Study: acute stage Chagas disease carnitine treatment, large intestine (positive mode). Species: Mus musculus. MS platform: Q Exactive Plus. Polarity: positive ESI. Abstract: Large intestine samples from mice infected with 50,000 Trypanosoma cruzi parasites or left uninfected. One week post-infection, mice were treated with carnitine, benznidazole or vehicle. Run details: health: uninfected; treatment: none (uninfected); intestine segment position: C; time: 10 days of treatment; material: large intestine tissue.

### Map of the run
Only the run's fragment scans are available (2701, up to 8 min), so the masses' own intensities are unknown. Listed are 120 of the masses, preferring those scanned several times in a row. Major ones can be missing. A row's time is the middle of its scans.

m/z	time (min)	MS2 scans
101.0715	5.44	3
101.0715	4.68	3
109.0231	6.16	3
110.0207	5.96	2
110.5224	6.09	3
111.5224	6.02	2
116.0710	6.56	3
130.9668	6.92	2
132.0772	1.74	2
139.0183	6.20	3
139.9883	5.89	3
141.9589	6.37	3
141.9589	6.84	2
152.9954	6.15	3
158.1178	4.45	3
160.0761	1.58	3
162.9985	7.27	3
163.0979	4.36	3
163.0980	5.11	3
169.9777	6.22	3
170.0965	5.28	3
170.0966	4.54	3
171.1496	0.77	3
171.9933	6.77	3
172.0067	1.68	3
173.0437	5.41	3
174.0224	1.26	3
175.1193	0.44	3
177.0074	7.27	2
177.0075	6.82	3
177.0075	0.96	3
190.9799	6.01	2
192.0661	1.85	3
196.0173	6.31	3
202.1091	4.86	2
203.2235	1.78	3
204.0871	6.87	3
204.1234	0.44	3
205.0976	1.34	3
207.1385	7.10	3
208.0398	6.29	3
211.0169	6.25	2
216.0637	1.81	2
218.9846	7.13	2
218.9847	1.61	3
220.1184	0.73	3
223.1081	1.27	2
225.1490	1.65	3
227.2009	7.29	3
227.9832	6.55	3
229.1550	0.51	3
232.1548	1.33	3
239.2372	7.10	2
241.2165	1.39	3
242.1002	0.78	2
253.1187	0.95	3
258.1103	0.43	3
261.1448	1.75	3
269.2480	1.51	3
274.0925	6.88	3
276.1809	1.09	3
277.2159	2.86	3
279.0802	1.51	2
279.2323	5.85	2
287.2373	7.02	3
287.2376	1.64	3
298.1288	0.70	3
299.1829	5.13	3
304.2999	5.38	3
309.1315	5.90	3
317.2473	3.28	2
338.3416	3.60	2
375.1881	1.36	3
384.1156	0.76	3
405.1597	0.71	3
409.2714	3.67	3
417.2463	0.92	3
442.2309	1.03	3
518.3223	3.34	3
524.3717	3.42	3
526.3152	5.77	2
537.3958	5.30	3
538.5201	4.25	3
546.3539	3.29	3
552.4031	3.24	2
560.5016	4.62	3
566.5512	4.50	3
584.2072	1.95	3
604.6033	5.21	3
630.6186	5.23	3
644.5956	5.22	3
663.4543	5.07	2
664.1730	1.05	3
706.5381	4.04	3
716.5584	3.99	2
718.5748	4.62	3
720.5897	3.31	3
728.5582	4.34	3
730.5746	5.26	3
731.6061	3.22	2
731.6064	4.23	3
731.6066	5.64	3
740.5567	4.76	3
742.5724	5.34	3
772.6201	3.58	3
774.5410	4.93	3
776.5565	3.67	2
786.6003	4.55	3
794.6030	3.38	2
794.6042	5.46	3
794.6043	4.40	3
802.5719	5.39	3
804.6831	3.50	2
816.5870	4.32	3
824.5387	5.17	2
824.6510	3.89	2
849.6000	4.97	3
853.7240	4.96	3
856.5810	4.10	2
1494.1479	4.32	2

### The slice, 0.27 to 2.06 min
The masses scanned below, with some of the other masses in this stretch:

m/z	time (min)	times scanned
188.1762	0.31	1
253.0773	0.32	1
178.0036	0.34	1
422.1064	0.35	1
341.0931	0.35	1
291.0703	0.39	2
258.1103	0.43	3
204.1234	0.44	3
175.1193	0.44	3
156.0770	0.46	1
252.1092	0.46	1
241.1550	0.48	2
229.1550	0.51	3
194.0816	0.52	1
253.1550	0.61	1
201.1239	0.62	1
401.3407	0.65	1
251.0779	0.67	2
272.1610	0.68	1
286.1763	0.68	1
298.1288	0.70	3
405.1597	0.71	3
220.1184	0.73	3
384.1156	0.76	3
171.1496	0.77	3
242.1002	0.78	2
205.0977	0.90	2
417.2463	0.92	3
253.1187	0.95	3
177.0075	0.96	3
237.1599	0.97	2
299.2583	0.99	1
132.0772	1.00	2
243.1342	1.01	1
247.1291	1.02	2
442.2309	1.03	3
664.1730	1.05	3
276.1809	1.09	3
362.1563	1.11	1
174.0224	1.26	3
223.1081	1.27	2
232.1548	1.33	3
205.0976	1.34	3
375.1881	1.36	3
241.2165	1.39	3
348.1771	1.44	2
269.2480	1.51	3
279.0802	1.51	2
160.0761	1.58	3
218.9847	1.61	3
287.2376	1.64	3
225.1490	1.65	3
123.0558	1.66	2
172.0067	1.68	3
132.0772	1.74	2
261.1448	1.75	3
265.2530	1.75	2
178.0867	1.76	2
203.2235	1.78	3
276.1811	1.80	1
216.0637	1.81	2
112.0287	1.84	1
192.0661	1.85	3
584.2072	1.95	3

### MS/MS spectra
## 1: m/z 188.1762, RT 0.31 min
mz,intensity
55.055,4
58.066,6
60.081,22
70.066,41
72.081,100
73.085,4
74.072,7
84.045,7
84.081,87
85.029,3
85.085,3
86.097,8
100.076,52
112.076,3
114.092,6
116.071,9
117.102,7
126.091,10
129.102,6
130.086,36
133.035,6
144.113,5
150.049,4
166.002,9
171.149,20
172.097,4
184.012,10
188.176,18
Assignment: Ion C9H22N3O+, likely [M+H]+ of C9H21N3O; structure open. Estimated probability 0.92.
Possible structures for C9H21N3O [M+H]+ (probability): N1-Acetylspermidine, CC(=O)NCCCNCCCCN 18% | not listed 82%
Peaks: m/z 188.176 C9H22N3O+ precursor | m/z 171.149 C9H19N2O+ | m/z 144.113 C6H14N3O+ | m/z 129.102 C6H13N2O+ | m/z 117.102 C5H13N2O+ | m/z 114.092 C6H12NO+ | m/z 100.076 C5H10NO+ | m/z 86.097 C5H12N+ | m/z 84.081 C5H10N+ | m/z 84.045 C4H6NO+ | m/z 72.081 C4H10N+ | m/z 70.066 C4H8N+ | m/z 60.081 C3H10N+ | m/z 58.066 C3H8N+

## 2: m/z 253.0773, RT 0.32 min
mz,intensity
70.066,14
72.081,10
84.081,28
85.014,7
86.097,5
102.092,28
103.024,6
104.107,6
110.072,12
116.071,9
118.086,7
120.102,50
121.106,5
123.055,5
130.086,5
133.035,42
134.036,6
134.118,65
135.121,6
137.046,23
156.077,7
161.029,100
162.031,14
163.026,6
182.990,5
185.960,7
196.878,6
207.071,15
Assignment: Losses from the precursor: CH2O2 to 207.071. By mass alone: 110.072 C5H8N3+, 84.081 C5H10N+, 72.081 C4H10N+, 70.066 C4H8N+. Often a marker: 84.081 (lysine or pipecolate immonium); isomers are possible. No confident formula. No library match.

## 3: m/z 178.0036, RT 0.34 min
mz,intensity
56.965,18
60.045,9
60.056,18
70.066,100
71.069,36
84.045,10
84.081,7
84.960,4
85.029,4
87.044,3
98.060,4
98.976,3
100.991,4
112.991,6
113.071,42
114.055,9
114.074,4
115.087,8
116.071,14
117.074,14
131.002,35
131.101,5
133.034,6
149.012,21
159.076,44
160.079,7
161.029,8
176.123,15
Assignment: No confident formula. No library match.

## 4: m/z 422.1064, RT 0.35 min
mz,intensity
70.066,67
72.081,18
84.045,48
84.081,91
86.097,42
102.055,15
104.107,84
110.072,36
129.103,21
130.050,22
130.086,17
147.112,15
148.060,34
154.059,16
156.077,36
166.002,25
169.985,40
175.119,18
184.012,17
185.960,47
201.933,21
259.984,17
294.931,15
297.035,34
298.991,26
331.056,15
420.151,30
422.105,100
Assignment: By mass alone: 156.077 C6H10N3O2+, 147.112 C6H15N2O2+, 130.050 C5H8NO3+, 129.103 C6H13N2O+, 110.072 C5H8N3+, 104.107 C5H14NO+, 102.055 C4H8NO2+, 86.097 C5H12N+, 84.081 C5H10N+, 84.045 C4H6NO+, 72.081 C4H10N+, 70.066 C4H8N+. Often a marker: 110.072 (histidine immonium), 104.107 (choline), 86.097 (leucine or isoleucine immonium); isomers are possible. No confident formula. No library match.

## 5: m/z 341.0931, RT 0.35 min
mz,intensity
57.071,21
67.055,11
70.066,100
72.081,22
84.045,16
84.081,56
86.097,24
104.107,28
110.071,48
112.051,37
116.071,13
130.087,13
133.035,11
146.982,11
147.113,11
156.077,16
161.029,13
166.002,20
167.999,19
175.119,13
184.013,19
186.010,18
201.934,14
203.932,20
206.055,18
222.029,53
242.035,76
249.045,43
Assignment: Losses from the precursor: C6H12O6 to 161.029. By mass alone: 156.077 C6H10N3O2+, 130.087 C6H12NO2+, 116.071 C5H10NO2+, 112.051 C4H6N3O+, 110.071 C5H8N3+, 104.107 C5H14NO+, 86.097 C5H12N+, 84.081 C5H10N+, 84.045 C4H6NO+, 72.081 C4H10N+, 70.066 C4H8N+, 67.055 C5H7+, 57.071 C4H9+. Often a marker: 110.071 (histidine immonium), 104.107 (choline), 86.097 (leucine or isoleucine immonium); isomers are possible. No confident formula. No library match.

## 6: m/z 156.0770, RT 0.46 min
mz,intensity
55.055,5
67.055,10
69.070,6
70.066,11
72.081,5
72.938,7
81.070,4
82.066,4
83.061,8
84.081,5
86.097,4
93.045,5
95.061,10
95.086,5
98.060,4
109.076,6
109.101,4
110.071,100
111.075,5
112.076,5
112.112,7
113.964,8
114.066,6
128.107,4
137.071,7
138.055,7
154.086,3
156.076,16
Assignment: Ion C6H10N3O2+, likely [M+H]+ of C6H9N3O2; structure open. Estimated probability 0.90.
Possible structures for C6H9N3O2 [M+H]+ (probability): histidine, NC(Cc1c[nH]cn1)C(=O)O 38% | Cc1ncc(N)n1CC(=O)O (in silico) 6% | 3-Imidazolyl-alanine, NC(Cc1ncc[nH]1)C(=O)O 3% | not listed 53%
Peaks: m/z 156.076 C6H10N3O2+ precursor | m/z 114.066 C4H8N3O+ | m/z 110.071 C5H8N3+ | m/z 98.060 C5H8NO+ | m/z 95.061 C5H7N2+ | m/z 93.045 C5H5N2+ | m/z 84.081 C5H10N+ | m/z 83.061 C4H7N2+ | m/z 82.066 C5H8N+ | m/z 72.081 C4H10N+ | m/z 70.066 C4H8N+ | m/z 69.070 C5H9+ | m/z 67.055 C5H7+ | m/z 55.055 C4H7+

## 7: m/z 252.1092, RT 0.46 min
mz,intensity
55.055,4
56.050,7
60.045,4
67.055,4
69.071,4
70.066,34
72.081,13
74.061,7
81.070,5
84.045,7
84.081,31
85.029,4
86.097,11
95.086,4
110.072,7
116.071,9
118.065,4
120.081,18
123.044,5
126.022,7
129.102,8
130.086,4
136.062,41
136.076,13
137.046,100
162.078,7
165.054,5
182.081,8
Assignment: Tentative composition C10H14N5O3+. Estimated probability 0.66.
Possible structures for C10H13N5O3 [M+H]+ (probability): cordycepin, Nc1ncnc2c1ncn2C1OC(CO)CC1O 11% | Nc1ncnc2c1ncn2C1OCC(CO)C1O 4% | not listed 85%
Peaks: m/z 162.078 C7H8N5+ | m/z 137.046 C5H5N4O+ | m/z 136.076 C8H10NO+ | m/z 136.062 C5H6N5+ | m/z 123.044 C7H7O2+ | m/z 120.081 C8H10N+ | m/z 116.071 C5H10NO2+ | m/z 110.072 C5H8N3+ | m/z 84.081 C5H10N+ | m/z 84.045 C4H6NO+ | m/z 81.070 C6H9+ | m/z 74.061 C3H8NO+ | m/z 72.081 C4H10N+ | m/z 70.066 C4H8N+ | m/z 69.071 C5H9+ | m/z 67.055 C5H7+ | m/z 60.045 C2H6NO+ | m/z 56.050 C3H6N+

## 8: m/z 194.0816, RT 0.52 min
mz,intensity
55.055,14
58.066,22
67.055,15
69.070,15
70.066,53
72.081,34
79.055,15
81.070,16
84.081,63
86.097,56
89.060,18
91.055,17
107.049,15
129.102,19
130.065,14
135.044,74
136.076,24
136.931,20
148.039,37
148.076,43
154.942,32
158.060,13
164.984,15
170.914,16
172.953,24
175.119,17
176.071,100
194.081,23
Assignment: Ion formula C10H12NO3+; adduct and structure open. Estimated probability 0.98.
Peaks: m/z 194.081 C10H12NO3+ precursor | m/z 176.071 C10H10NO2+ | m/z 158.060 C10H8NO+ | m/z 148.076 C9H10NO+ | m/z 148.039 C8H6NO2+ | m/z 136.076 C8H10NO+ | m/z 135.044 C8H7O2+ | m/z 130.065 C9H8N+ | m/z 107.049 C7H7O+ | m/z 91.055 C7H7+ | m/z 89.060 C4H9O2+ | m/z 81.070 C6H9+ | m/z 79.055 C6H7+ | m/z 70.066 C4H8N+ | m/z 69.070 C5H9+ | m/z 67.055 C5H7+ | m/z 58.066 C3H8N+ | m/z 55.055 C4H7+

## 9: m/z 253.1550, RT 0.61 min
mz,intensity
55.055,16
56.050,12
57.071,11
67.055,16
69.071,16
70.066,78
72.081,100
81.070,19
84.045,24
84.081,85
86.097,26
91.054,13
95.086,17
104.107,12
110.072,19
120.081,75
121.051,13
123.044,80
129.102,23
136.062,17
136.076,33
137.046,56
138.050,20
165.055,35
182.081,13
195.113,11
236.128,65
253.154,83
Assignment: Tentative composition C13H21N2O3+. Estimated probability 0.86.
Possible structures for C13H20N2O3 [M+H]+ (probability): NCCCCNC(Cc1ccc(O)cc1)C(=O)O 48% | N-(4-aminobutyl)-3-(3,4-dihydroxyphenyl)propanimidic acid, NCCCCNC(=O)CCc1ccc(O)c(O)c1 6% | NCCCCNC(=O)C(O)Cc1ccc(O)cc1 (in silico) 5% | not listed 41%
Peaks: m/z 253.154 C13H21N2O3+ precursor | m/z 236.128 C13H18NO3+ | m/z 195.113 C10H15N2O2+ | m/z 182.081 C9H12NO3+ | m/z 165.055 C9H9O3+ | m/z 136.076 C8H10NO+ | m/z 129.102 C6H13N2O+ | m/z 123.044 C7H7O2+ | m/z 120.081 C8H10N+ | m/z 104.107 C5H14NO+ | m/z 95.086 C7H11+ | m/z 91.054 C7H7+ | m/z 86.097 C5H12N+ | m/z 84.081 C5H10N+ | m/z 84.045 C4H6NO+ | m/z 81.070 C6H9+ | m/z 72.081 C4H10N+ | m/z 70.066 C4H8N+ | m/z 69.071 C5H9+ | m/z 67.055 C5H7+ | m/z 57.071 C4H9+ | m/z 56.050 C3H6N+ | m/z 55.055 C4H7+

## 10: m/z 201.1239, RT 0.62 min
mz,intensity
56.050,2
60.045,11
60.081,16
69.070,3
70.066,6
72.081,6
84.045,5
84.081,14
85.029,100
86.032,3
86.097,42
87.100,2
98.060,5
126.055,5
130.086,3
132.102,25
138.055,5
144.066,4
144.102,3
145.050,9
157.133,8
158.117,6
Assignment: Ion formula C9H17N2O3+; adduct and structure open. May be an in-source fragment. Estimated probability 0.96.
Peaks: m/z 158.117 C8H16NO2+ | m/z 157.133 C8H17N2O+ | m/z 144.066 C6H10NO3+ | m/z 138.055 C7H8NO2+ | m/z 132.102 C6H14NO2+ | m/z 126.055 C6H8NO2+ | m/z 98.060 C5H8NO+ | m/z 86.097 C5H12N+ | m/z 85.029 C4H5O2+ | m/z 84.081 C5H10N+ | m/z 84.045 C4H6NO+ | m/z 72.081 C4H10N+ | m/z 70.066 C4H8N+ | m/z 60.081 C3H10N+ | m/z 60.045 C2H6NO+

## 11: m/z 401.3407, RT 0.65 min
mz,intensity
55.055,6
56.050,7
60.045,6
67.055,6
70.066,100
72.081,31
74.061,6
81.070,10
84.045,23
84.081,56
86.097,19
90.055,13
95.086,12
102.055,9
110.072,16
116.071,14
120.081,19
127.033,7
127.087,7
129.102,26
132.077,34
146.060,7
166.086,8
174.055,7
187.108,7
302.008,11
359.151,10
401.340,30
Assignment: By mass alone: 120.081 C8H10N+, 116.071 C5H10NO2+, 102.055 C4H8NO2+, 95.086 C7H11+, 90.055 C3H8NO2+, 86.097 C5H12N+, 84.081 C5H10N+, 84.045 C4H6NO+, 81.070 C6H9+, 74.061 C3H8NO+, 72.081 C4H10N+, 70.066 C4H8N+, 67.055 C5H7+, 60.045 C2H6NO+, 56.050 C3H6N+, 55.055 C4H7+. Often a marker: 120.081 (phenylalanine immonium), 86.097 (leucine or isoleucine immonium), 84.081 (lysine or pipecolate immonium); isomers are possible. No confident formula. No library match.

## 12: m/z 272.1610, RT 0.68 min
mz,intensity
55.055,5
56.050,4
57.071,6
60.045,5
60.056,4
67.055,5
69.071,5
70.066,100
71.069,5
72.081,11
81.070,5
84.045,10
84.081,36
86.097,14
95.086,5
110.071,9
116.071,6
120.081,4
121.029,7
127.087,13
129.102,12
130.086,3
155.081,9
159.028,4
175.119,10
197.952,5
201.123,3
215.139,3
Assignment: Ion C12H22N3O4+, likely [M+H]+ of C12H21N3O4; structure open. Estimated probability 0.95.
Peaks: m/z 155.081 C7H11N2O2+ | m/z 129.102 C6H13N2O+ | m/z 127.087 C6H11N2O+ | m/z 121.029 C7H5O2+ | m/z 116.071 C5H10NO2+ | m/z 110.071 C5H8N3+ | m/z 95.086 C7H11+ | m/z 86.097 C5H12N+ | m/z 84.081 C5H10N+ | m/z 84.045 C4H6NO+ | m/z 81.070 C6H9+ | m/z 72.081 C4H10N+ | m/z 70.066 C4H8N+ | m/z 69.071 C5H9+ | m/z 67.055 C5H7+ | m/z 60.045 C2H6NO+ | m/z 57.071 C4H9+ | m/z 56.050 C3H6N+ | m/z 55.055 C4H7+

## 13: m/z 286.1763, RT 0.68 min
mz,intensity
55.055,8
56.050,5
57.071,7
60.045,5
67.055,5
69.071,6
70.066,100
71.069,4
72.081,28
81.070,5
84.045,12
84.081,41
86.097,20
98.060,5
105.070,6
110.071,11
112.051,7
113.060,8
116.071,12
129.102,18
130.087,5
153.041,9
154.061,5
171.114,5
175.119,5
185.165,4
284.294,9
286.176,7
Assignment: Ion C13H24N3O4+, likely [M+H]+ of C13H23N3O4; structure open. Estimated probability 0.98. Likely class: Carboxylic acids and derivatives.
Peaks: m/z 286.176 C13H24N3O4+ precursor | m/z 185.165 C10H21N2O+ | m/z 154.061 C6H8N3O2+ | m/z 130.087 C6H12NO2+ | m/z 129.102 C6H13N2O+ | m/z 116.071 C5H10NO2+ | m/z 113.060 C6H9O2+ | m/z 112.051 C4H6N3O+ | m/z 110.071 C5H8N3+ | m/z 105.070 C8H9+ | m/z 98.060 C5H8NO+ | m/z 86.097 C5H12N+ | m/z 84.081 C5H10N+ | m/z 84.045 C4H6NO+ | m/z 81.070 C6H9+ | m/z 72.081 C4H10N+ | m/z 70.066 C4H8N+ | m/z 69.071 C5H9+ | m/z 67.055 C5H7+ | m/z 60.045 C2H6NO+ | m/z 57.071 C4H9+ | m/z 56.050 C3H6N+ | m/z 55.055 C4H7+

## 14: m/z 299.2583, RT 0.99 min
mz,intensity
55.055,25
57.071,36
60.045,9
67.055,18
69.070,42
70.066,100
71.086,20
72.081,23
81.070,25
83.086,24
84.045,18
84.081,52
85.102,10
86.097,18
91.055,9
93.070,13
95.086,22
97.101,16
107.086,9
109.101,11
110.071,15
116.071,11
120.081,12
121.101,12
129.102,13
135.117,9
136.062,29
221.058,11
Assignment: By mass alone: 109.101 C8H13+, 97.101 C7H13+, 95.086 C7H11+, 93.070 C7H9+, 91.055 C7H7+, 86.097 C5H12N+, 85.102 C6H13+, 84.081 C5H10N+, 84.045 C4H6NO+, 83.086 C6H11+, 81.070 C6H9+, 72.081 C4H10N+, 71.086 C5H11+, 70.066 C4H8N+, 69.070 C5H9+, 67.055 C5H7+, 60.045 C2H6NO+, 57.071 C4H9+, 55.055 C4H7+. Often a marker: 86.097 (leucine or isoleucine immonium), 84.081 (lysine or pipecolate immonium), 84.045 (glutamate or glutamine fragment); isomers are possible. No confident formula. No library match.

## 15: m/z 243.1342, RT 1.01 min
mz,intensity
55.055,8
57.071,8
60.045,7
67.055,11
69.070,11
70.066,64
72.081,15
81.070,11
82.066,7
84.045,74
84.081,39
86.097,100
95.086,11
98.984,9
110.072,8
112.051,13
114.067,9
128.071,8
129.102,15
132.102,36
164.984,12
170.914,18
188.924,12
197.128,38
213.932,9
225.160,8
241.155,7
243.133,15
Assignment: Ion C11H19N2O4+, likely [M+H]+ of C11H18N2O4; structure open. Estimated probability 0.82.
Possible structures for C11H18N2O4 [M+H]+ (probability): PyroglutamylIsoleucine, CCC(C)C(NC(=O)C1CCC(=O)N1)C(=O)O 5% | Pyroglutamylleucine, CC(C)CC(NC(=O)C1CCC(=O)N1)C(=O)O 5% | CC(C)CC1NC(=O)C(CCC(=O)O)NC1=O 3% | not listed 87%
Peaks: m/z 243.133 C11H19N2O4+ precursor | m/z 197.128 C10H17N2O2+ | m/z 132.102 C6H14NO2+ | m/z 129.102 C6H13N2O+ | m/z 128.071 C6H10NO2+ | m/z 95.086 C7H11+ | m/z 86.097 C5H12N+ | m/z 84.081 C5H10N+ | m/z 84.045 C4H6NO+ | m/z 82.066 C5H8N+ | m/z 81.070 C6H9+ | m/z 72.081 C4H10N+ | m/z 70.066 C4H8N+ | m/z 69.070 C5H9+ | m/z 67.055 C5H7+ | m/z 60.045 C2H6NO+ | m/z 57.071 C4H9+ | m/z 55.055 C4H7+

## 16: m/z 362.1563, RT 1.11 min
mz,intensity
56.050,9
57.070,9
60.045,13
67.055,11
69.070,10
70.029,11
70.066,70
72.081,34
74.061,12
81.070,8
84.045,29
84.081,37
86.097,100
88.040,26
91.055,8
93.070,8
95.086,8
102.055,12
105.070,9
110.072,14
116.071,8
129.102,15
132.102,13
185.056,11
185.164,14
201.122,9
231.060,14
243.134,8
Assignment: Ion C14H24N3O8+, likely [M+H]+ of C14H23N3O8; structure open. Estimated probability 0.92.
Possible structures for C14H23N3O8 [M+H]+ (probability): Asp-Asp-Ile, CCC(C)C(NC(=O)C(CC(=O)O)NC(=O)C(N)CC(=O)O)C(=O)O 8% | Asp-Asp-Leu, CC(C)CC(NC(=O)C(CC(=O)O)NC(=O)C(N)CC(=O)O)C(=O)O 6% | not listed 86%
Peaks: m/z 243.134 C11H19N2O4+ | m/z 185.164 C10H21N2O+ | m/z 185.056 C7H9N2O4+ | m/z 132.102 C6H14NO2+ | m/z 129.102 C6H13N2O+ | m/z 116.071 C5H10NO2+ | m/z 110.072 C5H8N3+ | m/z 105.070 C8H9+ | m/z 102.055 C4H8NO2+ | m/z 95.086 C7H11+ | m/z 93.070 C7H9+ | m/z 91.055 C7H7+ | m/z 88.040 C3H6NO2+ | m/z 86.097 C5H12N+ | m/z 84.081 C5H10N+ | m/z 84.045 C4H6NO+ | m/z 81.070 C6H9+ | m/z 74.061 C3H8NO+ | m/z 72.081 C4H10N+ | m/z 70.066 C4H8N+ | m/z 70.029 C3H4NO+ | m/z 69.070 C5H9+ | m/z 67.055 C5H7+ | m/z 60.045 C2H6NO+ | m/z 57.070 C4H9+ | m/z 56.050 C3H6N+

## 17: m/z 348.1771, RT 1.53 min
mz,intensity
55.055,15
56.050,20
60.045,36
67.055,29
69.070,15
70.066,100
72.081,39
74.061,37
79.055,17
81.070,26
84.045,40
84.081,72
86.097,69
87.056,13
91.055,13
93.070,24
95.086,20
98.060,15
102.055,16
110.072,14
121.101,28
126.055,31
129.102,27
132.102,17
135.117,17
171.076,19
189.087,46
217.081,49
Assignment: Ion C14H26N3O7+, likely [M+H]+ of C14H25N3O7; structure open. Estimated probability 0.87.
Possible structures for C14H25N3O7 [M+H]+ (probability): Thr-Asp-Leu, CC(C)CC(NC(=O)C(CC(=O)O)NC(=O)C(N)C(C)O)C(=O)O 8% | Thr-Asp-Ile, CCC(C)C(NC(=O)C(CC(=O)O)NC(=O)C(N)C(C)O)C(=O)O 5% | Ser-Glu-Leu, CC(C)CC(NC(=O)C(CCC(=O)O)NC(=O)C(N)CO)C(=O)O 5% | not listed 82%
Peaks: m/z 217.081 C8H13N2O5+ | m/z 189.087 C7H13N2O4+ | m/z 171.076 C7H11N2O3+ | m/z 135.117 C10H15+ | m/z 132.102 C6H14NO2+ | m/z 129.102 C6H13N2O+ | m/z 126.055 C6H8NO2+ | m/z 121.101 C9H13+ | m/z 110.072 C5H8N3+ | m/z 102.055 C4H8NO2+ | m/z 98.060 C5H8NO+ | m/z 95.086 C7H11+ | m/z 93.070 C7H9+ | m/z 91.055 C7H7+ | m/z 87.056 C3H7N2O+ | m/z 86.097 C5H12N+ | m/z 84.081 C5H10N+ | m/z 84.045 C4H6NO+ | m/z 81.070 C6H9+ | m/z 79.055 C6H7+ | m/z 74.061 C3H8NO+ | m/z 72.081 C4H10N+ | m/z 70.066 C4H8N+ | m/z 69.070 C5H9+ | m/z 67.055 C5H7+ | m/z 60.045 C2H6NO+ | m/z 56.050 C3H6N+ | m/z 55.055 C4H7+

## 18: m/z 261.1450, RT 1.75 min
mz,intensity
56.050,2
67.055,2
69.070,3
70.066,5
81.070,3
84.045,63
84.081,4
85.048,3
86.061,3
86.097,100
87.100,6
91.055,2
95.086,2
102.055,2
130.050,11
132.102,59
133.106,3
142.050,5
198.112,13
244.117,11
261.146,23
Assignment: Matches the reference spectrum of gamma-Glutamylleucine. Formula C11H20N2O5, ion [M+H]+, structure C(N)(CCC(O)=NC(CC(C)C)C(=O)O)C(=O)O. A positional isomer or stereoisomer could give the same spectrum.
Peaks: m/z 261.146 C11H21N2O5+ precursor | m/z 244.117 C11H18NO5+ | m/z 198.112 C10H16NO3+ | m/z 142.050 C6H8NO3+ | m/z 132.102 C6H14NO2+ | m/z 130.050 C5H8NO3+ | m/z 102.055 C4H8NO2+ | m/z 86.097 C5H12N+ | m/z 86.061 C4H8NO+ | m/z 84.045 C4H6NO+ | m/z 56.050 C3H6N+

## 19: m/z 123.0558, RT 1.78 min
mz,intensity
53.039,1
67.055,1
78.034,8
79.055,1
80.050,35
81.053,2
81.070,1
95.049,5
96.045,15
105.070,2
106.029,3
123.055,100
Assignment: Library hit: Nicotinamide; C6H6N2O; [M+H]+; NC(=O)c1cccnc1. Ambiguous: Isonicotinamide (NC(=O)c1ccncc1) fits too. (Pyridines and derivatives).
Peaks: m/z 123.055 C6H7N2O+ precursor | m/z 106.029 C6H4NO+ | m/z 96.045 C5H6NO+ | m/z 80.050 C5H6N+ | m/z 78.034 C5H4N+ | m/z 53.039 C4H5+

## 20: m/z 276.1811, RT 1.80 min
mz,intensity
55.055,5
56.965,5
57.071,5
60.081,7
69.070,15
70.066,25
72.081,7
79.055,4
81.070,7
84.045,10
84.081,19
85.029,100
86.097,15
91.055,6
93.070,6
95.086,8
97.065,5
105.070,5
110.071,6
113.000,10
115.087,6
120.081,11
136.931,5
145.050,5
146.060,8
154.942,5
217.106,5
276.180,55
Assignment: Lipid: CAR 6:0;O (C13H25NO5, [M+H]+).
Peaks: m/z 276.180 C13H26NO5+ precursor | m/z 146.060 C9H8NO+ | m/z 145.050 C6H9O4+ | m/z 120.081 C8H10N+ | m/z 105.070 C8H9+ | m/z 97.065 C6H9O+ | m/z 95.086 C7H11+ | m/z 93.070 C7H9+ | m/z 91.055 C7H7+ | m/z 86.097 C5H12N+ | m/z 85.029 C4H5O2+ | m/z 84.081 C5H10N+ | m/z 84.045 C4H6NO+ | m/z 81.070 C6H9+ | m/z 79.055 C6H7+ | m/z 72.081 C4H10N+ | m/z 70.066 C4H8N+ | m/z 69.070 C5H9+ | m/z 60.081 C3H10N+ | m/z 57.071 C4H9+ | m/z 55.055 C4H7+

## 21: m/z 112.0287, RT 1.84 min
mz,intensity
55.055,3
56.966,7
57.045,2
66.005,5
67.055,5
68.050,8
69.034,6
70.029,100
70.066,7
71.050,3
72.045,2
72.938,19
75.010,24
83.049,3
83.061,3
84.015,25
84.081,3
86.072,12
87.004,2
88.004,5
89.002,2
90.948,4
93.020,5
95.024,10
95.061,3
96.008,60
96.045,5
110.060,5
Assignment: By mass alone: 96.008 C4H2NO2+, 95.024 C4H3N2O+, 70.029 C3H4NO+. No confident formula. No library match.

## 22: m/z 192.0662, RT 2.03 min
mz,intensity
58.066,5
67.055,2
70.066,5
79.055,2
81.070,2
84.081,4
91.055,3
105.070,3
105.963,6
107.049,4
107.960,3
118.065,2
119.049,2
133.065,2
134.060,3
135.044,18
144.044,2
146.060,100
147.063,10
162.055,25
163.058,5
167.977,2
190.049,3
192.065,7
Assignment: Ion C10H10NO3+, likely [M+H]+ of C10H9NO3; structure open. Estimated probability 0.96.
Possible structures for C10H9NO3 [M+H]+ (probability): 5-hydroxyindole-3-acetic acid, O=C(O)Cc1c[nH]c2ccc(O)cc12 48% | not listed 52%
Peaks: m/z 192.065 C10H10NO3+ precursor | m/z 162.055 C9H8NO2+ | m/z 146.060 C9H8NO+ | m/z 135.044 C8H7O2+ | m/z 107.049 C7H7O+

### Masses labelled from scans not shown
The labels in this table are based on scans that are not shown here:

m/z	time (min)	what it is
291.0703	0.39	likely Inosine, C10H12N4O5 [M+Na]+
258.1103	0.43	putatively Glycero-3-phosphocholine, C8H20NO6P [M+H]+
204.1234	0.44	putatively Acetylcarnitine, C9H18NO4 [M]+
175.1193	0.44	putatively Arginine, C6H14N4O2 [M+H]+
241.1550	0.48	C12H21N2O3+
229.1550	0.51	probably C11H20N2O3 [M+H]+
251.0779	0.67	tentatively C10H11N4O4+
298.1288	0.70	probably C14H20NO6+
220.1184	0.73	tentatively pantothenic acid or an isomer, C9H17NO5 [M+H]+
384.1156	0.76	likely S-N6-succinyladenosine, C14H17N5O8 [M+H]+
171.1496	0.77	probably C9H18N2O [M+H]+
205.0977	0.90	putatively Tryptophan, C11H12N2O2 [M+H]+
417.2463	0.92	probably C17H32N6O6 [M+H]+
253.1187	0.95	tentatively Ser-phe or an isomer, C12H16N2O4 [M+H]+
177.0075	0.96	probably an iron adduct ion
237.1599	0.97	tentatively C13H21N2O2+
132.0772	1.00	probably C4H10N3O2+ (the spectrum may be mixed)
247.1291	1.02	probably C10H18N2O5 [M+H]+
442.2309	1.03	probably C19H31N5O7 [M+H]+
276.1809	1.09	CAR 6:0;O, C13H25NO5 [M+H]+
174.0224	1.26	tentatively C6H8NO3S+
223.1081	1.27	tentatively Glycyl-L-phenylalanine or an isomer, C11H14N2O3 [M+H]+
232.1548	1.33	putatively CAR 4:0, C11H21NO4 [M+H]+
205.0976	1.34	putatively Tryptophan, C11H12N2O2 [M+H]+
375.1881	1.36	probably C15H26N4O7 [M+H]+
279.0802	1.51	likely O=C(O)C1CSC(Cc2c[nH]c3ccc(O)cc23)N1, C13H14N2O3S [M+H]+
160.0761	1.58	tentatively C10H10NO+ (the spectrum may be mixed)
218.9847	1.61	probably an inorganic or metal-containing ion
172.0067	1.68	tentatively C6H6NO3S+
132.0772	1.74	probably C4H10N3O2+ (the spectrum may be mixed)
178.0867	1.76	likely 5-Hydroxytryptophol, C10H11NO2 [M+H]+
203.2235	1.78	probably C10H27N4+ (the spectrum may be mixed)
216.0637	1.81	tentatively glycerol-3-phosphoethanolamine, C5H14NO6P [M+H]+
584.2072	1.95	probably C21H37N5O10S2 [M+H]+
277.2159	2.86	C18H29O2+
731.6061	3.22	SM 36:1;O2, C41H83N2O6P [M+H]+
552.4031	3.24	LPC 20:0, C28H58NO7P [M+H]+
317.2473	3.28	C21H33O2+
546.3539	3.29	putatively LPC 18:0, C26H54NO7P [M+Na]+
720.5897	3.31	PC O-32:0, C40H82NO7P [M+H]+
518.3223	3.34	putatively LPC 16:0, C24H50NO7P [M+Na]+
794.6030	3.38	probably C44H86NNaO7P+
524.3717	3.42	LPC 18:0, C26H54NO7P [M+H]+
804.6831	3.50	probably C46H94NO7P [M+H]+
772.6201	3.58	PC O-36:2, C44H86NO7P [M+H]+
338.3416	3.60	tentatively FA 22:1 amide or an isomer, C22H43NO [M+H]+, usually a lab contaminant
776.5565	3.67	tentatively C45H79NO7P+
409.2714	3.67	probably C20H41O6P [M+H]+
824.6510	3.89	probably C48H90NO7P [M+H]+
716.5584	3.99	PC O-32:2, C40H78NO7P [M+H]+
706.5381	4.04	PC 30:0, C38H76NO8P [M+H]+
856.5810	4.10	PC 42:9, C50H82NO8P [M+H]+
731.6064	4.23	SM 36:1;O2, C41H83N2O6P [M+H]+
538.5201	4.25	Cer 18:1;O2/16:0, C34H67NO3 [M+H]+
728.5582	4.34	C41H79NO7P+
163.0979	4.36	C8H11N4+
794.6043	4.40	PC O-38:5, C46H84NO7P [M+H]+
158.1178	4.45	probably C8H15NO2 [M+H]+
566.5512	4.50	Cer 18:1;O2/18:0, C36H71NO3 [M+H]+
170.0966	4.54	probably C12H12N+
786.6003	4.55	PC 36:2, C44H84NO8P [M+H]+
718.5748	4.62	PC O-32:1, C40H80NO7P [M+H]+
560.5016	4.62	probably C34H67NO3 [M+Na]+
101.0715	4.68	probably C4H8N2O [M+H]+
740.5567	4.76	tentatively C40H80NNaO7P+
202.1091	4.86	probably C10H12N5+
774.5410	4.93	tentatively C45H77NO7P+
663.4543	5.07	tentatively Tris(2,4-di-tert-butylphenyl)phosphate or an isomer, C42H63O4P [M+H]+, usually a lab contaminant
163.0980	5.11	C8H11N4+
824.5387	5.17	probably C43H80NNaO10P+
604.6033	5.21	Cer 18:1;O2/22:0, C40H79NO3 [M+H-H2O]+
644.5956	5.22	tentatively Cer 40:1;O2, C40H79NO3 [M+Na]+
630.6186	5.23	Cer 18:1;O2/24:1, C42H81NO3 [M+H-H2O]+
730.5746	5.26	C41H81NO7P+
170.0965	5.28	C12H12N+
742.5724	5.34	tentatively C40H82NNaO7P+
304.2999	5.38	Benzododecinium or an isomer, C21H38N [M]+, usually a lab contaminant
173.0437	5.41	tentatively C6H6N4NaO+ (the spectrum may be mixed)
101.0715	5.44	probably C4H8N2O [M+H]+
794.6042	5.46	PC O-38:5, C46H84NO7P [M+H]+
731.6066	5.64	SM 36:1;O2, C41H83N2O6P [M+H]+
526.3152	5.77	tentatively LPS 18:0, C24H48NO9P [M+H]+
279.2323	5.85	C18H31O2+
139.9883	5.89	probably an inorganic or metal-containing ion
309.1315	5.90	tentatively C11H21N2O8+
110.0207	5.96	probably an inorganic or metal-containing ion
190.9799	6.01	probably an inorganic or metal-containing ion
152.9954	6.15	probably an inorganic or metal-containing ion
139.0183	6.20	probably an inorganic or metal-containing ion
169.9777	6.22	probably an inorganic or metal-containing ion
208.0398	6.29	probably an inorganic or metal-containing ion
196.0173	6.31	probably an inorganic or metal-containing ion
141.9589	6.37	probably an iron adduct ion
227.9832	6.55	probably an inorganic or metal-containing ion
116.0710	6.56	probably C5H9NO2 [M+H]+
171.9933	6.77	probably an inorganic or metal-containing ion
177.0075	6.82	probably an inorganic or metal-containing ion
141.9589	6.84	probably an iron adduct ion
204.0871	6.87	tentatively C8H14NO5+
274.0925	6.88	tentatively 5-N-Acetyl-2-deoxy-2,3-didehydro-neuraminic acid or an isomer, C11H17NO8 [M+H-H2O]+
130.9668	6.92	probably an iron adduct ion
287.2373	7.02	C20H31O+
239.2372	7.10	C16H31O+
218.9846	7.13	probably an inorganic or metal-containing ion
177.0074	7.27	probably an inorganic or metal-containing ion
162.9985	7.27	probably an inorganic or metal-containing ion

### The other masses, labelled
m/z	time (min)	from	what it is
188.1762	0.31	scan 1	probably C9H21N3O [M+H]+
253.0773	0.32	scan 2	unlabelled
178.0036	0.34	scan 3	unlabelled
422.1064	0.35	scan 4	unlabelled
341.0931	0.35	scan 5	unlabelled
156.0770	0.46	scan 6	probably C6H9N3O2 [M+H]+
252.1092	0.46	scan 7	tentatively C10H14N5O3+
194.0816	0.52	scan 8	C10H12NO3+
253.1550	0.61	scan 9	tentatively C13H21N2O3+
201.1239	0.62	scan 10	C9H17N2O3+
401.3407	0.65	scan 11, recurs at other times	unlabelled (perhaps background, or a peak's tail)
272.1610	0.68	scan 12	probably C12H21N3O4 [M+H]+
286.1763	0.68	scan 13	probably C13H23N3O4 [M+H]+
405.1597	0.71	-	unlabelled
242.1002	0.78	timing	probably [M+Na]+ of the molecule that gives 220.1184 (tentatively pantothenic acid or an isomer)
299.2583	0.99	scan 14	unlabelled
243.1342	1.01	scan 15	probably C11H18N2O4 [M+H]+
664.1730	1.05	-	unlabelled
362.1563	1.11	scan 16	probably C14H23N3O8 [M+H]+
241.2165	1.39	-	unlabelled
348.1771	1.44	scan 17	probably C14H25N3O7 [M+H]+
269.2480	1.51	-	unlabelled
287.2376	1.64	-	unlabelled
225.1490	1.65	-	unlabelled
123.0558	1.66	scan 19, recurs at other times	putatively Nicotinamide or an isomer, C6H6N2O [M+H]+ (perhaps background, or a peak's tail)
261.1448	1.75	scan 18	putatively gamma-Glutamylleucine or an isomer, C11H20N2O5 [M+H]+
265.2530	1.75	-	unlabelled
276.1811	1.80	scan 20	CAR 6:0;O, C13H25NO5 [M+H]+
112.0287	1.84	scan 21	unlabelled
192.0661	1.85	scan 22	probably C10H9NO3 [M+H]+
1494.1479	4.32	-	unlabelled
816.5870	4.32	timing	probably [M+Na]+ of the molecule that gives 794.6043 (PC O-38:5)
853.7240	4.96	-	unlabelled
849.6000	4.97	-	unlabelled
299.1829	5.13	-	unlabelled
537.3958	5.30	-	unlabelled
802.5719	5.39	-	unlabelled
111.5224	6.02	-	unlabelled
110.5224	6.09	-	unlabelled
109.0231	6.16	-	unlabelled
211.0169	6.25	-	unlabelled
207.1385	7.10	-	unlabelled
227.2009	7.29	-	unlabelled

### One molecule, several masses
- At 0.73 min, 2 masses probably come from one molecule, tentatively pantothenic acid or an isomer (C9H17NO5): 220.1184 [M+H]+ and 242.1002 [M+Na]+.
- At 4.40 min, 2 masses probably come from one molecule, PC O-38:5 (C46H84NO7P): 794.6043 [M+H]+ and 816.5870 [M+Na]+.